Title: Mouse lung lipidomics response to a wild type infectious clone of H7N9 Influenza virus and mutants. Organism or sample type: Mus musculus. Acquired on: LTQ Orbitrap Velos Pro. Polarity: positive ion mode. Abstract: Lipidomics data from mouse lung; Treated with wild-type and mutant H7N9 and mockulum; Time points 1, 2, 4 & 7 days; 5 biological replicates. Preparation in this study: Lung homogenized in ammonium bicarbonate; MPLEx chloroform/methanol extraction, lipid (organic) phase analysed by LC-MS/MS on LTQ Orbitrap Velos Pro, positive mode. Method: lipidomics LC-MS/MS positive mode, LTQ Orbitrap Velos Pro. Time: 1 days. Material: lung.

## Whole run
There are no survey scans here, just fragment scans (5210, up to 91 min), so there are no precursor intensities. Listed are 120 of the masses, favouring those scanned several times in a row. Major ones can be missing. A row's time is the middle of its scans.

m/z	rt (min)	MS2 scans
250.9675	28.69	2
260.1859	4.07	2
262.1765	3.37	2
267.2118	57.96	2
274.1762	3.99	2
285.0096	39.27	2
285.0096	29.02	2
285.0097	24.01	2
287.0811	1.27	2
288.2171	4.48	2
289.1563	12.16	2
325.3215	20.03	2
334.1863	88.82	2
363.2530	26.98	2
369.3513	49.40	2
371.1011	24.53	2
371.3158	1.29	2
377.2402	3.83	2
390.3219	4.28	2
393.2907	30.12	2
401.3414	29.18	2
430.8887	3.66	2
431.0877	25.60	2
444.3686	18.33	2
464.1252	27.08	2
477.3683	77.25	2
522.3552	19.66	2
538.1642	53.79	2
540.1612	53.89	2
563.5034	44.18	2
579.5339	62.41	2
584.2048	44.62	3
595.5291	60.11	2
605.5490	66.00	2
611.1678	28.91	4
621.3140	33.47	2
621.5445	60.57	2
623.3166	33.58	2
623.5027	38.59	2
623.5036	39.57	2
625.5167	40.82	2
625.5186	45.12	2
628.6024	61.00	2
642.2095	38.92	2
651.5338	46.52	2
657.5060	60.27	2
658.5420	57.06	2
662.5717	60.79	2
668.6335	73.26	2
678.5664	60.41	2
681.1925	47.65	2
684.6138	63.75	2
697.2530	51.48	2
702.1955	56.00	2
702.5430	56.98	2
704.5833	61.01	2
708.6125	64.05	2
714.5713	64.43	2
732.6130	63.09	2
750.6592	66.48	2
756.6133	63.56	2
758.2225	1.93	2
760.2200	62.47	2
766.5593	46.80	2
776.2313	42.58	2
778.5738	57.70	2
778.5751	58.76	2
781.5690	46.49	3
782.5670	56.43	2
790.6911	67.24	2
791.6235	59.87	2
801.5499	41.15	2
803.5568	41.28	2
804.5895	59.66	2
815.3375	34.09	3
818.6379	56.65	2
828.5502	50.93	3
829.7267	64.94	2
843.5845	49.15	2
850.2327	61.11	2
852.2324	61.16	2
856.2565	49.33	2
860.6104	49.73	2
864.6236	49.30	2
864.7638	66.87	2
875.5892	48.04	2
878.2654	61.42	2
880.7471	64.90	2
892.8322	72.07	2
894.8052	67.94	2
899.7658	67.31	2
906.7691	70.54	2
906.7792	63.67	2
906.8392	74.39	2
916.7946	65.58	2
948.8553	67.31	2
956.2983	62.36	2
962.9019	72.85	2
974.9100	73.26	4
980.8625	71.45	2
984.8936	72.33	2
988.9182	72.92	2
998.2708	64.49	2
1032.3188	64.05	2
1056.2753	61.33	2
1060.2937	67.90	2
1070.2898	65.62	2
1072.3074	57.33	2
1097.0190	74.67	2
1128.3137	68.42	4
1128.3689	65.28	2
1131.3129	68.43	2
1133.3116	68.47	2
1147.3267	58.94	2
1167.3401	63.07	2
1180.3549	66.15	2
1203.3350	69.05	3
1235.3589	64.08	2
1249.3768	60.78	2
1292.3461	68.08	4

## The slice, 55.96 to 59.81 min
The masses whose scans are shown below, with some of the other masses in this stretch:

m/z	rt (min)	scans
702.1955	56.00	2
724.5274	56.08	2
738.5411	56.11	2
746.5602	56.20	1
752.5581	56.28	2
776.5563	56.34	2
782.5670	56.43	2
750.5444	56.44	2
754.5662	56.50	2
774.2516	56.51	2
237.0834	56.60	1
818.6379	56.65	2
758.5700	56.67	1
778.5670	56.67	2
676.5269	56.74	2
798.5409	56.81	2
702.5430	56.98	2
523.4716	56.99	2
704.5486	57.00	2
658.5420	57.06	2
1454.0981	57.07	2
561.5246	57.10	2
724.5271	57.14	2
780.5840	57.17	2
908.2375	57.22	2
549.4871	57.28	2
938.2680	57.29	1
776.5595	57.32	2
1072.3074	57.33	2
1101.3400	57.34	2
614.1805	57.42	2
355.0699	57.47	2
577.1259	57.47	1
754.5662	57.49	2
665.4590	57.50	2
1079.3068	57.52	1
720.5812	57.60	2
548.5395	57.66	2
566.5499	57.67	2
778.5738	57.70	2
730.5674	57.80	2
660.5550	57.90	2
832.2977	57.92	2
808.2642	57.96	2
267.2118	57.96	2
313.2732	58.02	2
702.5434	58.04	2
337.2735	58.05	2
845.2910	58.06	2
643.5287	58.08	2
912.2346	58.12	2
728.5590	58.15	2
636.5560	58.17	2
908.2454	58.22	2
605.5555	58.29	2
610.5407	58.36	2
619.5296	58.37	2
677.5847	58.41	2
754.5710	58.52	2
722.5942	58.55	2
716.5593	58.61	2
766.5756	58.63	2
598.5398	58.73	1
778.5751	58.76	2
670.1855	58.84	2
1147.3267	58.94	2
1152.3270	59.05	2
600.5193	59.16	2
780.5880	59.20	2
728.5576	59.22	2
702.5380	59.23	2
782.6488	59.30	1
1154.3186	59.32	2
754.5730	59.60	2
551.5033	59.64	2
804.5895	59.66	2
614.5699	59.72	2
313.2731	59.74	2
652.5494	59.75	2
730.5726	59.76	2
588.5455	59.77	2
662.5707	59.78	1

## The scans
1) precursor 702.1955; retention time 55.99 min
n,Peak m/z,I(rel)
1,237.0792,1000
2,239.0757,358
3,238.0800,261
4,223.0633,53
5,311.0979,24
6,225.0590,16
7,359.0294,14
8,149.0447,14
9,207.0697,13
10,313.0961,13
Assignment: No confident match or formula.

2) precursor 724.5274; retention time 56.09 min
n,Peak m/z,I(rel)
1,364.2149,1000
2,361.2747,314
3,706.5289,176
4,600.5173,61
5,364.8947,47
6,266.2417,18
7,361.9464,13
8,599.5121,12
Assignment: Ion formula probably C41H75NO7P+. A better scan would help confirm this.

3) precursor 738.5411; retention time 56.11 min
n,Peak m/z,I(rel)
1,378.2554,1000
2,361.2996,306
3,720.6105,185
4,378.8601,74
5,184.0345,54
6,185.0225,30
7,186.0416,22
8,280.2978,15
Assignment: C42H77NO7P+; most likely C42H76NO7P as [M+H]+. No structure assigned. A better scan would help confirm this.

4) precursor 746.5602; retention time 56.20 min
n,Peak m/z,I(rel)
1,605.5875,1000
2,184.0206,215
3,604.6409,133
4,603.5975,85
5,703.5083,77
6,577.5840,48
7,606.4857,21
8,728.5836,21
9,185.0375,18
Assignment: Tentative formulas, best first: C41H82NO6P2+, score 0.40.

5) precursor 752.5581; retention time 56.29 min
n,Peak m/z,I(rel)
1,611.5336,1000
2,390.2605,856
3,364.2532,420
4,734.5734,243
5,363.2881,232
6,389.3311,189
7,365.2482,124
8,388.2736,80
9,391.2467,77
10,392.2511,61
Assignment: Peaks explained: 365.2482 C25H33O2+, 363.2881 C23H39O3+. C43H79NO7P+; most likely C43H78NO7P as [M+H]+. No structure assigned. Class: Glycerophospholipids.

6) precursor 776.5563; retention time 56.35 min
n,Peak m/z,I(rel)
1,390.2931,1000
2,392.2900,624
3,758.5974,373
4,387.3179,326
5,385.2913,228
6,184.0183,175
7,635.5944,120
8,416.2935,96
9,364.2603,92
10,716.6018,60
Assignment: Ion formula probably C45H79NO7P+. A better scan would help confirm this.

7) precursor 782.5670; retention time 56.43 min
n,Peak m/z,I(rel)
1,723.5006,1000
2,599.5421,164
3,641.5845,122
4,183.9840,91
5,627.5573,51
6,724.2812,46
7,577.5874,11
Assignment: Composition C42H82NNaO8P+; not identified further. A better scan would help confirm this.

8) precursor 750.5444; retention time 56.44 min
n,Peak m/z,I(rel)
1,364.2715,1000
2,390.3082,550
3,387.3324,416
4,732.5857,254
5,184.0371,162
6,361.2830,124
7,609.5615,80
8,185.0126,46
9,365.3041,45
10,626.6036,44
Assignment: Ion formula probably C43H77NO7P+. A better scan would help confirm this.

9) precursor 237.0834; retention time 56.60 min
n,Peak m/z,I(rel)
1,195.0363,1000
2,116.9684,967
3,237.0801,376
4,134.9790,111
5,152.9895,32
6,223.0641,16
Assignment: Reads as inorganic or metal-containing ion.

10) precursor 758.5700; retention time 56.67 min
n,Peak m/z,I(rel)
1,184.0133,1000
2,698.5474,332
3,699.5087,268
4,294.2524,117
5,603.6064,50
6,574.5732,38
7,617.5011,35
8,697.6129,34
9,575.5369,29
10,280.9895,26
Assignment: Probably PC 34:2, C42H80NO8P, as [M+H]+. A better scan would help confirm this.

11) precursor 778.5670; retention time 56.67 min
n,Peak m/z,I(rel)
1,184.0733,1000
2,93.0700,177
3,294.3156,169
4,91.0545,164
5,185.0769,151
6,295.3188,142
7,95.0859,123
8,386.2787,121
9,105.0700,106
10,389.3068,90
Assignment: Fragments with one fitting formula: 105.0700 C8H9+, 95.0859 C7H11+, 93.0700 C7H9+, 91.0545 C7H7+. Possible markers: 91.0545 (benzyl or tropylium).

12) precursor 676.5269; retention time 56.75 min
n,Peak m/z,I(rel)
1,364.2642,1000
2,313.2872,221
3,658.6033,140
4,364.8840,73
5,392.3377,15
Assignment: Probably PE O-32:1, C37H74NO7P, as [M+H]+.

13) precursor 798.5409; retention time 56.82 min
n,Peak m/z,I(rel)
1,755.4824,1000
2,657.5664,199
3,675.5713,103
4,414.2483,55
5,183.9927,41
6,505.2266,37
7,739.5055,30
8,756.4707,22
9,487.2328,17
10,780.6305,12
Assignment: Composition C45H78NNaO7P+; not identified further. A better scan would help confirm this.

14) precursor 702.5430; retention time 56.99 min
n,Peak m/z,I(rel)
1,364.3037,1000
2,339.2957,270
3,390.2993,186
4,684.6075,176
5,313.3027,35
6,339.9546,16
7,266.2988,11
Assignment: Composition C39H77NO7P+; not identified further. A better scan would help confirm this.

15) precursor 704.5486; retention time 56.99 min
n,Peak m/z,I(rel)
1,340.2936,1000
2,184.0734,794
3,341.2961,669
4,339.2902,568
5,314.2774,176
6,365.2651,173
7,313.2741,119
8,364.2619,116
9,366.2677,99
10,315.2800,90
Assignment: Ion formula probably C39H77NO7P+. Class: Glycerophospholipids. The selected precursor is its M+2 isotope peak.

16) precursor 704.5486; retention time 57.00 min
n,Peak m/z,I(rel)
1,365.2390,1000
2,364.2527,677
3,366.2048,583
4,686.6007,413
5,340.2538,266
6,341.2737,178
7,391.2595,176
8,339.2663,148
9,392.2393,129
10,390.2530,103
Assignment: Probably PE O-34:2, C39H76NO7P, as [M+H]+. The selected precursor is its M+2 isotope peak.

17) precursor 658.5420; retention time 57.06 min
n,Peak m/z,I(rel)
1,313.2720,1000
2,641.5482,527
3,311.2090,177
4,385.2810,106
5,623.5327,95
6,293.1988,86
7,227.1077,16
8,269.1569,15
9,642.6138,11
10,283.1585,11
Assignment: Ion formula probably C41H72NO5+.

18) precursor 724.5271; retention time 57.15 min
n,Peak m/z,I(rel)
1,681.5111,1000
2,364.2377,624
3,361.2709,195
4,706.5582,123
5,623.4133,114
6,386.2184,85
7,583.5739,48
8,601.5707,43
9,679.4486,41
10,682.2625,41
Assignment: C41H75NO7P+; most likely C41H74NO7P as [M+H]+. No structure assigned. A better scan would help confirm this.

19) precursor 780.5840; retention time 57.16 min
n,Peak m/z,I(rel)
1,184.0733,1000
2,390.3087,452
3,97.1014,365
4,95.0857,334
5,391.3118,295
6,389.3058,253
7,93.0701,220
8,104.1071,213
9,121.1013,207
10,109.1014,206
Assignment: Ion formula probably C45H81NO7P+. The selected precursor is its M+2 isotope peak.

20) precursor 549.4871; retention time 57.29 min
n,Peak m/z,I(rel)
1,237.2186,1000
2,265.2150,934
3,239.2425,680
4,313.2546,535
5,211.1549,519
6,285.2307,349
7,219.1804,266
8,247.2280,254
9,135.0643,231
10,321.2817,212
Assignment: Composition C35H65O4+; not identified further. A better scan would help confirm this.

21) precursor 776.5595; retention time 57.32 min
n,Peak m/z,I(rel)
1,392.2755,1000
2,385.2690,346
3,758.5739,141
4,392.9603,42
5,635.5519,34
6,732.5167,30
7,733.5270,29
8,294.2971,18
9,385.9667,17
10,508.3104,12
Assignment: Composition C45H79NO7P+; not identified further. A better scan would help confirm this.

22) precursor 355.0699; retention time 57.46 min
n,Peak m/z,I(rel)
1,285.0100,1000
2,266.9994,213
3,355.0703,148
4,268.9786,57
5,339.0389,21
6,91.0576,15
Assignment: Reads as siloxane background ion.

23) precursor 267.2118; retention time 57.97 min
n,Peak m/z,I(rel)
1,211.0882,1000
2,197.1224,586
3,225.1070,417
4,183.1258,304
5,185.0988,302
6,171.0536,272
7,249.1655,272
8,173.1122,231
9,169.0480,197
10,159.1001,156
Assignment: Composition C20H27+; not identified further. A better scan would help confirm this. Much of the strong signal is not assigned to this ion.

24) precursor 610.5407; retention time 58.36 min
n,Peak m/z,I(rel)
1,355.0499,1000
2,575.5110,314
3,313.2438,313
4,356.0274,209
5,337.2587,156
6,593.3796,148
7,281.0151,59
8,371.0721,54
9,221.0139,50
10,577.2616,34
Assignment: Ion formula probably C37H72NO5+. Much of the strong signal is not assigned to this ion.

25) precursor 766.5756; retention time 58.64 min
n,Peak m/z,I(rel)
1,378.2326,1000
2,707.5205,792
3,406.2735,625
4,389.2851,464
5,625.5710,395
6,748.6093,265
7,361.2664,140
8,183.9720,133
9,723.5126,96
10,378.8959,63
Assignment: Composition C44H81NO7P+; not identified further. Class: Glycerophospholipids. A better scan would help confirm this.

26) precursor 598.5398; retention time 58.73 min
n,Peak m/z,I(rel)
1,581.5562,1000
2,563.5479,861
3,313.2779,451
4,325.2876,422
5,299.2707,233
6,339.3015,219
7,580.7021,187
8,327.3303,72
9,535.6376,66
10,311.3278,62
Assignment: Ion formula probably C36H72NO5+.

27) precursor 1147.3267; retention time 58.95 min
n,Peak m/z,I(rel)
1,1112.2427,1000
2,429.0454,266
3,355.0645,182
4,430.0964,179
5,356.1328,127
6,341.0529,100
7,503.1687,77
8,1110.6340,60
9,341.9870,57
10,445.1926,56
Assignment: Ion formula probably C54H60NaO26+. Much of the strong signal is not assigned to this ion.

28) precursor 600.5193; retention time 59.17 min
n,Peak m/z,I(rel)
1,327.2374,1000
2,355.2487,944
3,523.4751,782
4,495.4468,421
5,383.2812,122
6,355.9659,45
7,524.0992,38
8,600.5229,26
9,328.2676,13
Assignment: Composition C35H70NO6+; not identified further. A better scan would help confirm this.

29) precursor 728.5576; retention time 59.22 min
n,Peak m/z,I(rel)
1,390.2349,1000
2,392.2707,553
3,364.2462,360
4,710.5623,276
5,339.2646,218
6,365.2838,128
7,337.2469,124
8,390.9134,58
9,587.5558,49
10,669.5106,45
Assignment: C41H79NO7P+; most likely C41H78NO7P as [M+H]+. No structure assigned. Class: Glycerophospholipids. A better scan would help confirm this.

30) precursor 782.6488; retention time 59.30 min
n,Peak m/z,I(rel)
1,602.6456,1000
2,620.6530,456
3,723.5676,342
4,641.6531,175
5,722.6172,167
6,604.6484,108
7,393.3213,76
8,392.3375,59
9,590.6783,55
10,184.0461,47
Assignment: Assigned ions: 393.3213 C21H45O6+, 392.3375 C21H46NO5+. Ion formula probably C46H88NO8+.

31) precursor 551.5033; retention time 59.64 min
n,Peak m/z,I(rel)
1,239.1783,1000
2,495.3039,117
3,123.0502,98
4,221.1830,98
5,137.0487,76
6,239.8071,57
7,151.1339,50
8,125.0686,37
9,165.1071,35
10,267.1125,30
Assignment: Composition C35H67O4+; not identified further. A better scan would help confirm this.

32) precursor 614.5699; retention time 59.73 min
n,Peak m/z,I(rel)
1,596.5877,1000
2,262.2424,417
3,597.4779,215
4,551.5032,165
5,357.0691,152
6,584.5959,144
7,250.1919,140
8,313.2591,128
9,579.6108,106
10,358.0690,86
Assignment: Ion formula probably C37H76NO5+. A better scan would help confirm this. Much of the strong signal is not assigned to this ion.

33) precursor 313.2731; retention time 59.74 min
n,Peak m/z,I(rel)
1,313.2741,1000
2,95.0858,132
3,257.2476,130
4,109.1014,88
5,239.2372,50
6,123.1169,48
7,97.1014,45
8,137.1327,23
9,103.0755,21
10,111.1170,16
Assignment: Peaks explained: 257.2476 C16H33O2+, 239.2372 C16H31O+, 109.1014 C8H13+, 95.0858 C7H11+. Composition C19H37O3+; not identified further. Class: Glycerolipids.

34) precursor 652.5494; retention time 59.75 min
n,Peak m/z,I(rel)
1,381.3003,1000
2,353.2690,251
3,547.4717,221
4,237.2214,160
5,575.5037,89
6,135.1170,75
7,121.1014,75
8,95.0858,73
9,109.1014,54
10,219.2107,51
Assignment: Fragments: 575.5037 C37H67O4+, 547.4717 C35H63O4+, 381.3003 C23H41O4+, 353.2690 C21H37O4+, 237.2214 C16H29O+, 135.1170 C10H15+. C39H74NO6+; most likely C39H70O6 as [M+NH4]+. No structure assigned.

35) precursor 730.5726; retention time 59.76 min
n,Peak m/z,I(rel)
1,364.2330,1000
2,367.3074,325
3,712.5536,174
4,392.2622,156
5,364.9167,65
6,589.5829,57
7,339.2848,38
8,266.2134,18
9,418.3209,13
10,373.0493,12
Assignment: Ion formula probably C41H81NO7P+. A better scan would help confirm this.

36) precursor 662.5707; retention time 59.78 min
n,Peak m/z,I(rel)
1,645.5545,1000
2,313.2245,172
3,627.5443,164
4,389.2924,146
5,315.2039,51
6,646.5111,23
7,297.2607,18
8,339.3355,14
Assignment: Ion formula probably C41H76NO5+. Much of the strong signal is not assigned to this ion.

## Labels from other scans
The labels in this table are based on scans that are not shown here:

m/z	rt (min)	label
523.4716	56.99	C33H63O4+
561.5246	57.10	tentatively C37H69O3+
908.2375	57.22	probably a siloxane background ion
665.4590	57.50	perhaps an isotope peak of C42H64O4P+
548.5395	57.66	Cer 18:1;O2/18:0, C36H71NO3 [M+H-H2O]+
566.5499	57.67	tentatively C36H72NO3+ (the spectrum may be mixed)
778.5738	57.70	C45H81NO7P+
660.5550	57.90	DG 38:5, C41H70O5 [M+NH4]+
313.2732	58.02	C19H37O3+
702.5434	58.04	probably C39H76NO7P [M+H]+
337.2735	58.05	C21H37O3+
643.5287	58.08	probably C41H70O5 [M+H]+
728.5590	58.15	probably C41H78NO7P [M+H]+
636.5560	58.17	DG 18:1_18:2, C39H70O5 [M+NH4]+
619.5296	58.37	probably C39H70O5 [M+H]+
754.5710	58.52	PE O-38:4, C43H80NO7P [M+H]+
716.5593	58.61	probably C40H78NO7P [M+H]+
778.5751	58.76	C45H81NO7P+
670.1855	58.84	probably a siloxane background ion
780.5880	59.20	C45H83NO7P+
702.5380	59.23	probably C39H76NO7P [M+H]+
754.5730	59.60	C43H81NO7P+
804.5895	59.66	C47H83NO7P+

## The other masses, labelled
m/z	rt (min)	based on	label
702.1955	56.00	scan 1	not assigned
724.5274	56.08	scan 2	tentatively C41H75NO7P+
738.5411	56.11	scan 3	probably C42H76NO7P [M+H]+
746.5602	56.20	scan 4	not assigned
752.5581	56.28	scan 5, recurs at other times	probably C43H78NO7P [M+H]+ (perhaps background, or a peak's tail)
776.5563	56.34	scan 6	tentatively C45H79NO7P+
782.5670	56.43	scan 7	probably C42H82NNaO8P+
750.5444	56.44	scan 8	tentatively C43H77NO7P+
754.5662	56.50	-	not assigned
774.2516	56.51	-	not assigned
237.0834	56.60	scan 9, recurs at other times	probably an inorganic or metal-containing ion (perhaps background, or a peak's tail)
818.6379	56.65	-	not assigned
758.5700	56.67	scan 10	likely PC 34:2, C42H80NO8P [M+H]+
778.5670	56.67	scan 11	not assigned
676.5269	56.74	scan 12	likely PE O-32:1, C37H74NO7P [M+H]+
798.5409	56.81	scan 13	probably C45H78NNaO7P+
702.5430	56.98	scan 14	probably C39H77NO7P+
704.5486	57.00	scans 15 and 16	perhaps an isotope peak of C39H77NO7P+
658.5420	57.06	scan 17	tentatively C41H72NO5+
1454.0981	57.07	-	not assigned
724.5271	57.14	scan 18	probably C41H74NO7P [M+H]+
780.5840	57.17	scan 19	perhaps an isotope peak of C45H81NO7P+
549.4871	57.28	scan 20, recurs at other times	probably C35H65O4+ (perhaps background, or a peak's tail)
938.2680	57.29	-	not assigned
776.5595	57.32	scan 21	probably C45H79NO7P+
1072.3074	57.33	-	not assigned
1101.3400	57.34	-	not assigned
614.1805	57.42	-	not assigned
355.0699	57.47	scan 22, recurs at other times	probably a siloxane background ion (perhaps background, or a peak's tail)
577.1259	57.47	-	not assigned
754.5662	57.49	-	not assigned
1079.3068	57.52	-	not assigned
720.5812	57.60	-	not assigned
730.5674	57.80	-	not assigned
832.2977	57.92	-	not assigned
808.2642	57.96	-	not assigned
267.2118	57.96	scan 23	probably C20H27+ (the spectrum may be mixed)
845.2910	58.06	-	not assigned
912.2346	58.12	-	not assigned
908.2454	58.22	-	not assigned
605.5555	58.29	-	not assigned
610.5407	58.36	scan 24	tentatively C37H72NO5+ (the spectrum may be mixed)
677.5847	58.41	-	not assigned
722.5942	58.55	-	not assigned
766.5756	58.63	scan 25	probably C44H81NO7P+
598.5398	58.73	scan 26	tentatively C36H72NO5+
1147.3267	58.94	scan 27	tentatively C54H60NaO26+ (the spectrum may be mixed)
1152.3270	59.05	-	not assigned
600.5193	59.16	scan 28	probably C35H70NO6+
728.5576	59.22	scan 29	probably C41H78NO7P [M+H]+
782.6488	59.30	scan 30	tentatively C46H88NO8+
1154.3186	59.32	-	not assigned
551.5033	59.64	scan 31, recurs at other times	probably C35H67O4+ (perhaps background, or a peak's tail)
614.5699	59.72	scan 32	tentatively C37H76NO5+ (the spectrum may be mixed)
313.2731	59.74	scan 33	C19H37O3+
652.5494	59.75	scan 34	probably C39H70O6 [M+NH4]+
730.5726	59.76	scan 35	tentatively C41H81NO7P+
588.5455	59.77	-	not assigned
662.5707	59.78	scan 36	tentatively C41H76NO5+ (the spectrum may be mixed)